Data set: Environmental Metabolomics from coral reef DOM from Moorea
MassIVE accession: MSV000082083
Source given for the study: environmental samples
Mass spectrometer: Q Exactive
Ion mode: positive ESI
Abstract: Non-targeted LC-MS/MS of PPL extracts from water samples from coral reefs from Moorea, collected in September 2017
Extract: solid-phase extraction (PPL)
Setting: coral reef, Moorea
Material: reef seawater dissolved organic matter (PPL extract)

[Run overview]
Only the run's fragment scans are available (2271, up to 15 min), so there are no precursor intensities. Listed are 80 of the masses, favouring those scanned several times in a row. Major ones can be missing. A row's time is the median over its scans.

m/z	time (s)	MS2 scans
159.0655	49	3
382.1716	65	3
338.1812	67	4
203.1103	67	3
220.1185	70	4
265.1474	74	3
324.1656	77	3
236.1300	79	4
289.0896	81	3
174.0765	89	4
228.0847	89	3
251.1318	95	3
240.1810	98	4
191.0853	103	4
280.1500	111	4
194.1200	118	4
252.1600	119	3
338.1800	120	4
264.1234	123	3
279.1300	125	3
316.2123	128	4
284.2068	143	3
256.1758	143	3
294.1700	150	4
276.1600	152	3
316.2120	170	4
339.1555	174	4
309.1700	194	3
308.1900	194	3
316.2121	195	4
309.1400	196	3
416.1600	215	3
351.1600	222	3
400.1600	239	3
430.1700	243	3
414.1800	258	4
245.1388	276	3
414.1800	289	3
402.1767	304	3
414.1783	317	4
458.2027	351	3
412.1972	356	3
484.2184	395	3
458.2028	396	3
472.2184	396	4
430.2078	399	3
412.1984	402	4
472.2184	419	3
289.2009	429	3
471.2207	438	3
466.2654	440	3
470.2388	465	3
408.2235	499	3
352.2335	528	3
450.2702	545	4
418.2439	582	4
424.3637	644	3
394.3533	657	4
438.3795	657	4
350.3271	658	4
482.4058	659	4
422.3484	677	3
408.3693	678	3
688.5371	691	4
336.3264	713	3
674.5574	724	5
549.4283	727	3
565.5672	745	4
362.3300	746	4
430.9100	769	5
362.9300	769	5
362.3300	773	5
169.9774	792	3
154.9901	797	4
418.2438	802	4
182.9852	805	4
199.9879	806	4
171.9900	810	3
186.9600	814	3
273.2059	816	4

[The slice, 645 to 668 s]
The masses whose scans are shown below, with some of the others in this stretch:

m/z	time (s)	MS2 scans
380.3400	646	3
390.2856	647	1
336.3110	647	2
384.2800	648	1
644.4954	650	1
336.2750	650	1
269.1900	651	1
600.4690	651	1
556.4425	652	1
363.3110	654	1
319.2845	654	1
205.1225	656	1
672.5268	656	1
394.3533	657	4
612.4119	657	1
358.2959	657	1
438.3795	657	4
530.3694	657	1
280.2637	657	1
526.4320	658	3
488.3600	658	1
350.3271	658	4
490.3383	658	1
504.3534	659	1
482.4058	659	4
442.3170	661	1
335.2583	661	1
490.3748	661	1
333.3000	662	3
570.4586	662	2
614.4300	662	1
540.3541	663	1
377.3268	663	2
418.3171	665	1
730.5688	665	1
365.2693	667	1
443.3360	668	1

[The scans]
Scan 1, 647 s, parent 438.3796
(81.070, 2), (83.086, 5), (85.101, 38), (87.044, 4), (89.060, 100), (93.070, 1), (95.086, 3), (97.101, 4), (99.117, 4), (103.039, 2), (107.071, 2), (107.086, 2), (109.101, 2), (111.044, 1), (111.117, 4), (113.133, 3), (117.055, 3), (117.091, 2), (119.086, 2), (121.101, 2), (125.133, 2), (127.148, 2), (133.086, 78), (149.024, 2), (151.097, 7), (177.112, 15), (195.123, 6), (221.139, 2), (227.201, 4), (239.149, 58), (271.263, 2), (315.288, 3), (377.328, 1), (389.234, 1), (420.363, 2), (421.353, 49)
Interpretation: C23H52NO6+; most likely C23H48O6 as [M+NH4]+. No structure assigned.
Fragment ions: m/z 83.086 C6H11+; m/z 85.101 C6H13+; m/z 111.117 C8H15+; m/z 151.097 C6H15O4+; m/z 195.123 C8H19O5+; m/z 227.201 C14H27O2+; m/z 239.149 C10H23O6+; m/z 421.353 C23H49O6+ (NH3 lost)

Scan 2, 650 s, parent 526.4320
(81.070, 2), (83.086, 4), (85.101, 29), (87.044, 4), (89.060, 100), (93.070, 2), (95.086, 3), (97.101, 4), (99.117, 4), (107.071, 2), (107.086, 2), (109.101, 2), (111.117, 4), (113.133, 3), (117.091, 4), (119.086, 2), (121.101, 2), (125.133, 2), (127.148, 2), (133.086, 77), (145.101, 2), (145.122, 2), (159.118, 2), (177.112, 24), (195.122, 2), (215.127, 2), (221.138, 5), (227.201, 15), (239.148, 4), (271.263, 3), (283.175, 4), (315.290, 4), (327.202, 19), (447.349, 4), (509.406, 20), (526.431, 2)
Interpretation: C27H60NO8+; most likely C27H56O8 as [M+NH4]+. No structure assigned. Class: Organooxygen compounds.
Fragment ions: m/z 83.086 C6H11+; m/z 85.101 C6H13+; m/z 87.044 C4H7O2+; m/z 99.117 C7H15+; m/z 111.117 C8H15+; m/z 117.091 C6H13O2+; m/z 227.201 C14H27O2+; m/z 283.175 C12H27O7+; m/z 327.202 C14H31O8+; m/z 509.406 C27H57O8+ (NH3 lost); m/z 526.431 C27H60NO8+ (precursor)
Possible structures for C27H56O8 [M+NH4]+ (probability): CCCCCCCCCCCCCOCCOCCOCCOCCOCCOCCOCCO, p=0.19; CCCCCCCCCCCC(C)OCCOCCOCCOCCOCCOCCOCCO (in silico), p=0.10; other, p=0.71

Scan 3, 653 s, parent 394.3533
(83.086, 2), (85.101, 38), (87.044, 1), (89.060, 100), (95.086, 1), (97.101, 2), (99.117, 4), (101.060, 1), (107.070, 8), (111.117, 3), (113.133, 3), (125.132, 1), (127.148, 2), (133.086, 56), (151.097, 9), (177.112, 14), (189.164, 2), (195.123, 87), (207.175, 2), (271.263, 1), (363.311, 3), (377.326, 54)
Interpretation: C21H48NO5+; most likely C21H44O5 as [M+NH4]+. No structure assigned. Class: Organooxygen compounds.
Fragment ions: m/z 85.101 C6H13+; m/z 107.070 C4H11O3+; m/z 151.097 C6H15O4+; m/z 195.123 C8H19O5+; m/z 377.326 C21H45O5+ (NH3 lost)
Possible structures for C21H44O5 [M+NH4]+ (probability): 2-[2-[2-(2-tridecoxyethoxy)ethoxy]ethoxy]ethanol, CCCCCCCCCCCCCOCCOCCOCCOCCO, p=0.13; 2-[2-[2-(2-tridecan-7-yloxyethoxy)ethoxy]ethoxy]ethanol, CCCCCCC(CCCCCC)OCCOCCOCCOCCO, p=0.06; CCCCCCCCCCCC(C)OCCOCCOCCOCCO (in silico), p=0.04; other, p=0.77

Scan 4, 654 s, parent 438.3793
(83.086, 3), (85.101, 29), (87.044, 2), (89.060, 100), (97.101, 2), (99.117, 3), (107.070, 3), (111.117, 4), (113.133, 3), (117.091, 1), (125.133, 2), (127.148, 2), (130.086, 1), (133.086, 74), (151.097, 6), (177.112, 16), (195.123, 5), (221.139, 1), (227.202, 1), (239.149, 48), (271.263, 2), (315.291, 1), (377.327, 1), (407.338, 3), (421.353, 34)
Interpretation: C23H52NO6+; most likely C23H48O6 as [M+NH4]+. No structure assigned. Class: Organooxygen compounds.
Fragment ions: m/z 85.101 C6H13+; m/z 151.097 C6H15O4+; m/z 195.123 C8H19O5+; m/z 239.149 C10H23O6+; m/z 421.353 C23H49O6+ (NH3 lost)

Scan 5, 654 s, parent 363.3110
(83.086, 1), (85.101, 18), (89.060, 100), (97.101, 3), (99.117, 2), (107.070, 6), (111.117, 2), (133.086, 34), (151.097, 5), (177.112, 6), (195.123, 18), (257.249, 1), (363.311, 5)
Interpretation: The ion is C20H43O5+.
Fragment ions: m/z 85.101 C6H13+; m/z 107.070 C4H11O3+; m/z 151.097 C6H15O4+; m/z 195.123 C8H19O5+; m/z 363.311 C20H43O5+ (precursor)

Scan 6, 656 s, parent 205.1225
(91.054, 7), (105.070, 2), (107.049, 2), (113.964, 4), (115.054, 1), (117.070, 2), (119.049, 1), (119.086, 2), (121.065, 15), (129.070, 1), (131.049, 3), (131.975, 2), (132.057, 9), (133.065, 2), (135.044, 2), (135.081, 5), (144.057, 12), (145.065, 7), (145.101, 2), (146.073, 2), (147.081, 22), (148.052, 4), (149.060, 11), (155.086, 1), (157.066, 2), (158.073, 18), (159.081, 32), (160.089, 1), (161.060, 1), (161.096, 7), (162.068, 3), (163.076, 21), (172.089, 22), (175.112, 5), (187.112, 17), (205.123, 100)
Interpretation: The ion is C13H17O2+.
Fragment ions: m/z 91.054 C7H7+; m/z 105.070 C8H9+; m/z 107.049 C7H7O+ (C6H10O lost); m/z 117.070 C9H9+ (C4H8O2 lost); m/z 119.049 C8H7O+ (C5H10O lost); m/z 119.086 C9H11+ (C4H6O2 lost); m/z 121.065 C8H9O+ (C5H8O lost); m/z 131.049 C9H7O+ (C4H10O lost); m/z 132.057 C9H8O+•; m/z 133.065 C9H9O+ (C4H8O lost); m/z 135.044 C8H7O2+ (C5H10 lost); m/z 135.081 C9H11O+ (C4H6O lost); m/z 144.057 C10H8O+•; m/z 145.065 C10H9O+ (C3H8O lost); m/z 145.101 C11H13+ (C2H4O2 lost); m/z 147.081 C10H11O+ (C3H6O lost); m/z 148.052 C9H8O2+•; m/z 149.060 C9H9O2+ (C4H8 lost); m/z 157.066 C11H9O+; m/z 158.073 C11H10O+•; m/z 159.081 C11H11O+ (C2H6O lost); m/z 161.060 C10H9O2+ (C3H8 lost); m/z 161.096 C11H13O+ (C2H4O lost); m/z 163.076 C10H11O2+ (C3H6 lost); m/z 172.089 C12H12O+•; m/z 175.112 C12H15O+ (CH2O lost); m/z 187.112 C13H15O+ (H2O lost); m/z 205.123 C13H17O2+ (precursor)

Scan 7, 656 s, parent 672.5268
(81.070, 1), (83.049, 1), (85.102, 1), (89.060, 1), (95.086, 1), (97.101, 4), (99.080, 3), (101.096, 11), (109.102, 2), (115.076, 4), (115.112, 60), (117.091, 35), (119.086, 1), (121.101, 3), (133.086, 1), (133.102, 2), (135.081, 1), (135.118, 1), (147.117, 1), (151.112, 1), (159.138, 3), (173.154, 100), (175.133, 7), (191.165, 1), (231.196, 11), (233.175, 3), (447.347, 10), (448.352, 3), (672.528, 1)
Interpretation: C34H74NO11+; most likely C34H70O11 as [M+NH4]+. No structure assigned.
Fragment ions: m/z 97.101 C7H13+; m/z 101.096 C6H13O+; m/z 115.076 C6H11O2+; m/z 115.112 C7H15O+; m/z 117.091 C6H13O2+; m/z 173.154 C10H21O2+; m/z 175.133 C9H19O3+; m/z 231.196 C13H27O3+; m/z 672.528 C34H74NO11+ (precursor)
Possible structures for C34H70O11 [M+NH4]+ (probability): CCCCOC(C)COC(C)COC(C)COC(C)COC(C)COC(C)COC(C)COC(C)COC(C)COC(C)CO, p=0.15; CCCCOCC(C)OCC(C)OCC(C)OCC(C)OCC(C)OCC(C)OCC(C)OCC(C)OCC(C)OCC(C)O (in silico), p=0.12; other, p=0.73

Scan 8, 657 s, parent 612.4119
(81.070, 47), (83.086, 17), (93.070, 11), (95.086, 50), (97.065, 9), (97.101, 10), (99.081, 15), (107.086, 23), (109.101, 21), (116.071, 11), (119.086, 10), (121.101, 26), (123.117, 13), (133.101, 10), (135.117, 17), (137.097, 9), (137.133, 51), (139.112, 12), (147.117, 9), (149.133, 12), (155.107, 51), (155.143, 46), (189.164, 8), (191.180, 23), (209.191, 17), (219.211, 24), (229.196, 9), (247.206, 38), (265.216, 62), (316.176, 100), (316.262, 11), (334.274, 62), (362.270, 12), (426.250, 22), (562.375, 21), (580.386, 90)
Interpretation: C33H58NO9+; most likely C33H57NO9 as [M+H]+. No structure assigned.
Fragment ions: m/z 81.070 C6H9+; m/z 83.086 C6H11+; m/z 93.070 C7H9+; m/z 95.086 C7H11+; m/z 97.065 C6H9O+; m/z 97.101 C7H13+; m/z 99.081 C6H11O+; m/z 107.086 C8H11+; m/z 109.101 C8H13+; m/z 116.071 C5H10NO2+; m/z 119.086 C9H11+; m/z 121.101 C9H13+; m/z 123.117 C9H15+; m/z 133.101 C10H13+; m/z 135.117 C10H15+; m/z 137.097 C9H13O+; m/z 137.133 C10H17+; m/z 139.112 C9H15O+; m/z 147.117 C11H15+; m/z 149.133 C11H17+; m/z 155.107 C9H15O2+; m/z 155.143 C10H19O+; m/z 189.164 C14H21+; m/z 191.180 C14H23+; m/z 209.191 C14H25O+; m/z 219.211 C16H27+; m/z 247.206 C17H27O+; m/z 265.216 C17H29O2+; m/z 316.176 C15H26NO6+; m/z 334.274 C21H36NO2+; m/z 362.270 C22H36NO3+; m/z 426.250 C22H36NO7+; m/z 562.375 C32H52NO7+; m/z 580.386 C32H54NO8+ (CH4O lost)

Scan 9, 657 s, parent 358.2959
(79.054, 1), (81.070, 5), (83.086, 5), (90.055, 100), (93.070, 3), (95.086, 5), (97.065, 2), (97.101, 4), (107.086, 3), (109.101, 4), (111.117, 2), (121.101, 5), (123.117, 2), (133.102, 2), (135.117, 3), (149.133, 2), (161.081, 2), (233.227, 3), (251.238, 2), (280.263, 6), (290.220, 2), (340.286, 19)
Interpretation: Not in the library, but it fragments like 2-(3-hydroxyheptadecanamido)acetic acid (CCCCCCCCCCCCCCC(O)CC(=O)NCC(=O)O) offset by +14.0157 = +CH2. So [M+H]+ of C20H39NO4. Suggests one more CH2 (methylated form or homolog). The link is tentative.
Fragment ions: m/z 79.054 C6H7+; m/z 81.070 C6H9+; m/z 83.086 C6H11+; m/z 90.055 C3H8NO2+; m/z 93.070 C7H9+; m/z 95.086 C7H11+; m/z 97.065 C6H9O+; m/z 97.101 C7H13+; m/z 107.086 C8H11+; m/z 109.101 C8H13+; m/z 111.117 C8H15+; m/z 121.101 C9H13+; m/z 123.117 C9H15+; m/z 135.117 C10H15+; m/z 149.133 C11H17+; m/z 233.227 C17H29+; m/z 280.263 C18H34NO+ (C2H6O3 lost); m/z 340.286 C20H38NO3+ (H2O lost)

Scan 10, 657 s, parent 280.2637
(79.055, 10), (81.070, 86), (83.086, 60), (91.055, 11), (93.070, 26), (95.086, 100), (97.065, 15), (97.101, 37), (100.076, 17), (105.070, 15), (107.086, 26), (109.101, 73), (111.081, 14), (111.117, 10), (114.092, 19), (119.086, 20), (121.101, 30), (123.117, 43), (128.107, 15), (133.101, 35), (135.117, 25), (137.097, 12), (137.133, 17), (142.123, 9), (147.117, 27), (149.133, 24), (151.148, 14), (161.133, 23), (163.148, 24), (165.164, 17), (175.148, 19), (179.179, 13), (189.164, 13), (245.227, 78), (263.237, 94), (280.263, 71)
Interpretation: The ion is C18H34NO+.
Fragment ions: m/z 79.055 C6H7+; m/z 81.070 C6H9+; m/z 83.086 C6H11+; m/z 91.055 C7H7+; m/z 93.070 C7H9+; m/z 95.086 C7H11+; m/z 97.065 C6H9O+; m/z 97.101 C7H13+; m/z 100.076 C5H10NO+; m/z 105.070 C8H9+; m/z 107.086 C8H11+; m/z 109.101 C8H13+; m/z 111.081 C7H11O+; m/z 111.117 C8H15+; m/z 114.092 C6H12NO+; m/z 119.086 C9H11+; m/z 121.101 C9H13+; m/z 123.117 C9H15+; m/z 128.107 C7H14NO+; m/z 133.101 C10H13+; m/z 135.117 C10H15+; m/z 137.097 C9H13O+; m/z 137.133 C10H17+; m/z 142.123 C8H16NO+; m/z 147.117 C11H15+; m/z 149.133 C11H17+; m/z 151.148 C11H19+; m/z 163.148 C12H19+; m/z 165.164 C12H21+; m/z 179.179 C13H23+; m/z 245.227 C18H29+ (H2O + NH3 lost); m/z 263.237 C18H31O+ (NH3 lost); m/z 280.263 C18H34NO+ (precursor)

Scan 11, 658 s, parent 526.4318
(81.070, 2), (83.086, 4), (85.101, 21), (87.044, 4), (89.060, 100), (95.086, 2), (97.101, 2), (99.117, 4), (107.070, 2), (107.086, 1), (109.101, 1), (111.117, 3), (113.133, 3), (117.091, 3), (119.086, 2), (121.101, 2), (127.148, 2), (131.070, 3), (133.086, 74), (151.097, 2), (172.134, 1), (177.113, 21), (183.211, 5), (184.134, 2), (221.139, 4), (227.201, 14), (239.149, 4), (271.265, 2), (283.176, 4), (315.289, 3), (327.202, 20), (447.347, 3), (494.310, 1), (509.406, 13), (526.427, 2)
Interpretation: C27H60NO8+; most likely C27H56O8 as [M+NH4]+. No structure assigned. Class: Organooxygen compounds.
Fragment ions: m/z 85.101 C6H13+; m/z 183.211 C13H27+; m/z 227.201 C14H27O2+; m/z 327.202 C14H31O8+; m/z 509.406 C27H57O8+ (NH3 lost); m/z 526.427 C27H60NO8+ (precursor)
Possible structures for C27H56O8 [M+NH4]+ (probability): CCCCCCCCCCCCCOCCOCCOCCOCCOCCOCCOCCO, p=0.19; CCCCCCCCCCCC(C)OCCOCCOCCOCCOCCOCCOCCO (in silico), p=0.10; other, p=0.71

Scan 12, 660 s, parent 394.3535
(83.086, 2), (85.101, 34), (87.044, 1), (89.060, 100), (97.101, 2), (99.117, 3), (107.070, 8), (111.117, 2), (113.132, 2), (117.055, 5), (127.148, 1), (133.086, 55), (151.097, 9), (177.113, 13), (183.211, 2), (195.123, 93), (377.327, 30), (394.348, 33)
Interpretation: C21H48NO5+; most likely C21H44O5 as [M+NH4]+. No structure assigned.
Fragment ions: m/z 85.101 C6H13+; m/z 107.070 C4H11O3+; m/z 117.055 C5H9O3+; m/z 151.097 C6H15O4+; m/z 195.123 C8H19O5+; m/z 377.327 C21H45O5+ (NH3 lost)
Possible structures for C21H44O5 [M+NH4]+ (probability): 2-[2-[2-(2-tridecoxyethoxy)ethoxy]ethoxy]ethanol, CCCCCCCCCCCCCOCCOCCOCCOCCO, p=0.39; 2-[2-[2-[2-(11-methyldodecoxy)ethoxy]ethoxy]ethoxy]ethanol, CC(C)CCCCCCCCCCOCCOCCOCCOCCO, p=0.11; CCCCCCCCCC(C)CCOCCOCCOCCOCCO (in silico), p=0.03; other, p=0.47

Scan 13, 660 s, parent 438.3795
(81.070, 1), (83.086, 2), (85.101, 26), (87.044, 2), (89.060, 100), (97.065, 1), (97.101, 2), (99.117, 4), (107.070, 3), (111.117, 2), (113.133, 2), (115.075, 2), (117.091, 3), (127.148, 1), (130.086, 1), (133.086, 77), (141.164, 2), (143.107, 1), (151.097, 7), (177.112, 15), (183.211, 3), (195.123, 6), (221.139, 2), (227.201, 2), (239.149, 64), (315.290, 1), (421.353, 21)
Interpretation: C23H52NO6+; most likely C23H48O6 as [M+NH4]+. No structure assigned.
Fragment ions: m/z 85.101 C6H13+; m/z 151.097 C6H15O4+; m/z 195.123 C8H19O5+; m/z 239.149 C10H23O6+; m/z 421.353 C23H49O6+ (NH3 lost)

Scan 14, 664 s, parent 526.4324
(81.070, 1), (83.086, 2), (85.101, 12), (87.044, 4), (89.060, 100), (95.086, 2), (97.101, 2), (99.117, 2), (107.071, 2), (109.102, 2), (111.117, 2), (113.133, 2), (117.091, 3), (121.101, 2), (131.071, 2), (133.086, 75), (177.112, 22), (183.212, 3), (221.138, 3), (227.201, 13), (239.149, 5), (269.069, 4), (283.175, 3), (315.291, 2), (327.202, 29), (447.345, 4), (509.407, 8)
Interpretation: C27H60NO8+; most likely C27H56O8 as [M+NH4]+. No structure assigned.
Fragment ions: m/z 85.101 C6H13+; m/z 87.044 C4H7O2+; m/z 227.201 C14H27O2+; m/z 239.149 C10H23O6+; m/z 327.202 C14H31O8+
Possible structures for C27H56O8 [M+NH4]+ (probability): CCCCCCCCCCCCCOCCOCCOCCOCCOCCOCCOCCO, p=0.19; CCCCCCCCCCCC(C)OCCOCCOCCOCCOCCOCCOCCO (in silico), p=0.10; other, p=0.71

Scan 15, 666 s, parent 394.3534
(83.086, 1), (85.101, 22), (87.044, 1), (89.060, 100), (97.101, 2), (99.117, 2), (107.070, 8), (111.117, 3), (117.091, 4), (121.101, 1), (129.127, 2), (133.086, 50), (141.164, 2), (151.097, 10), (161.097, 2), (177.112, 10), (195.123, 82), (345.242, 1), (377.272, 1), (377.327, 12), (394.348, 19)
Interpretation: C21H48NO5+; most likely C21H44O5 as [M+NH4]+. No structure assigned.
Fragment ions: m/z 85.101 C6H13+; m/z 107.070 C4H11O3+; m/z 151.097 C6H15O4+; m/z 195.123 C8H19O5+; m/z 377.327 C21H45O5+ (NH3 lost)
Possible structures for C21H44O5 [M+NH4]+ (probability): 2-[2-[2-(2-tridecoxyethoxy)ethoxy]ethoxy]ethanol, CCCCCCCCCCCCCOCCOCCOCCOCCO, p=0.13; 2-[2-[2-(2-tridecan-7-yloxyethoxy)ethoxy]ethoxy]ethanol, CCCCCCC(CCCCCC)OCCOCCOCCOCCO, p=0.06; CCCCCCCCCCCC(C)OCCOCCOCCOCCO (in silico), p=0.04; other, p=0.77

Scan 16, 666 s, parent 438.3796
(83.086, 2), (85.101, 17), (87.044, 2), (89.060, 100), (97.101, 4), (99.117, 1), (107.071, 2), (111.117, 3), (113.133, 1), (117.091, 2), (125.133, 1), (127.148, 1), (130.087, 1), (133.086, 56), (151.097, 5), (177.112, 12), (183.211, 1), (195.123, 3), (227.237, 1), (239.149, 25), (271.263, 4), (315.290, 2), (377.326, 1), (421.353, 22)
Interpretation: C23H52NO6+; most likely C23H48O6 as [M+NH4]+. No structure assigned.
Fragment ions: m/z 85.101 C6H13+; m/z 151.097 C6H15O4+; m/z 239.149 C10H23O6+; m/z 421.353 C23H49O6+ (NH3 lost)

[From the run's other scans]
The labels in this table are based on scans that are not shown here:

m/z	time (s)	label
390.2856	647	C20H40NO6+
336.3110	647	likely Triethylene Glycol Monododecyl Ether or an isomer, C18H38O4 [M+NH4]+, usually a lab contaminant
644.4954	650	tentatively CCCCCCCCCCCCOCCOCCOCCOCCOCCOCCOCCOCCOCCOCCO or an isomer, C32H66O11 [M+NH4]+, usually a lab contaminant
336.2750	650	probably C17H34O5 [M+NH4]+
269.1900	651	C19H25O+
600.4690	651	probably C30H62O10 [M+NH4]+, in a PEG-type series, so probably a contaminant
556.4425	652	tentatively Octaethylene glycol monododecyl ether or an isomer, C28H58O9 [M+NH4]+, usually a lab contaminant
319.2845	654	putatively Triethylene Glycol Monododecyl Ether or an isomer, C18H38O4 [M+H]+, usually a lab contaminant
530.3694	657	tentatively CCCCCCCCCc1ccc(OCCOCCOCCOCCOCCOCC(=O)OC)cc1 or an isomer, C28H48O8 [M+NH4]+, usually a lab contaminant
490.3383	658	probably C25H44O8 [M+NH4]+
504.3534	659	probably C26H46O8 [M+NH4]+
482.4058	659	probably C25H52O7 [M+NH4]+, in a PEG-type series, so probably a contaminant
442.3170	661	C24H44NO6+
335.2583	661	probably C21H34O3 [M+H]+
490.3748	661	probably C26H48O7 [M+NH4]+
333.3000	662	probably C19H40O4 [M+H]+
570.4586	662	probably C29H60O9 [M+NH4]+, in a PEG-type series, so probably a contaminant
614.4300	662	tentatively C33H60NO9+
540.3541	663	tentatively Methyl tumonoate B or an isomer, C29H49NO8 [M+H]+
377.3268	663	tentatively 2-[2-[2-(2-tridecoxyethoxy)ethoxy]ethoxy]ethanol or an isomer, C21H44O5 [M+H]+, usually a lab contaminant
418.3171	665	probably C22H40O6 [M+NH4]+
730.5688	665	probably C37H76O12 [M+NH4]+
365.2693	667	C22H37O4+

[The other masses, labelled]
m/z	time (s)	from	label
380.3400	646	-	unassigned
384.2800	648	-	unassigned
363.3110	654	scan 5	C20H43O5+
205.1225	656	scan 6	C13H17O2+
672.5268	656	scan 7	probably C34H70O11 [M+NH4]+
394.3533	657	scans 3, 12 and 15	probably C21H44O5 [M+NH4]+, in a PEG-type series, so probably a contaminant
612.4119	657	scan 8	probably C33H57NO9 [M+H]+
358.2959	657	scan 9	probably C20H39NO4 [M+H]+
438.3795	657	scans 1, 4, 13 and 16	probably C23H48O6 [M+NH4]+, in a PEG-type series, so probably a contaminant
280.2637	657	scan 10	C18H34NO+
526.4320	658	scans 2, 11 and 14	probably C27H56O8 [M+NH4]+, in a PEG-type series, so probably a contaminant
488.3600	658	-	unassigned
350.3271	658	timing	probably [M+NH4]+ of the molecule that gives 333.3000 (C19H40O4)
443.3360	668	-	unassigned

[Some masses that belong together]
- At 662 s, 2 masses probably come from one molecule, C19H40O4: 333.3000 [M+H]+ and 350.3271 [M+NH4]+.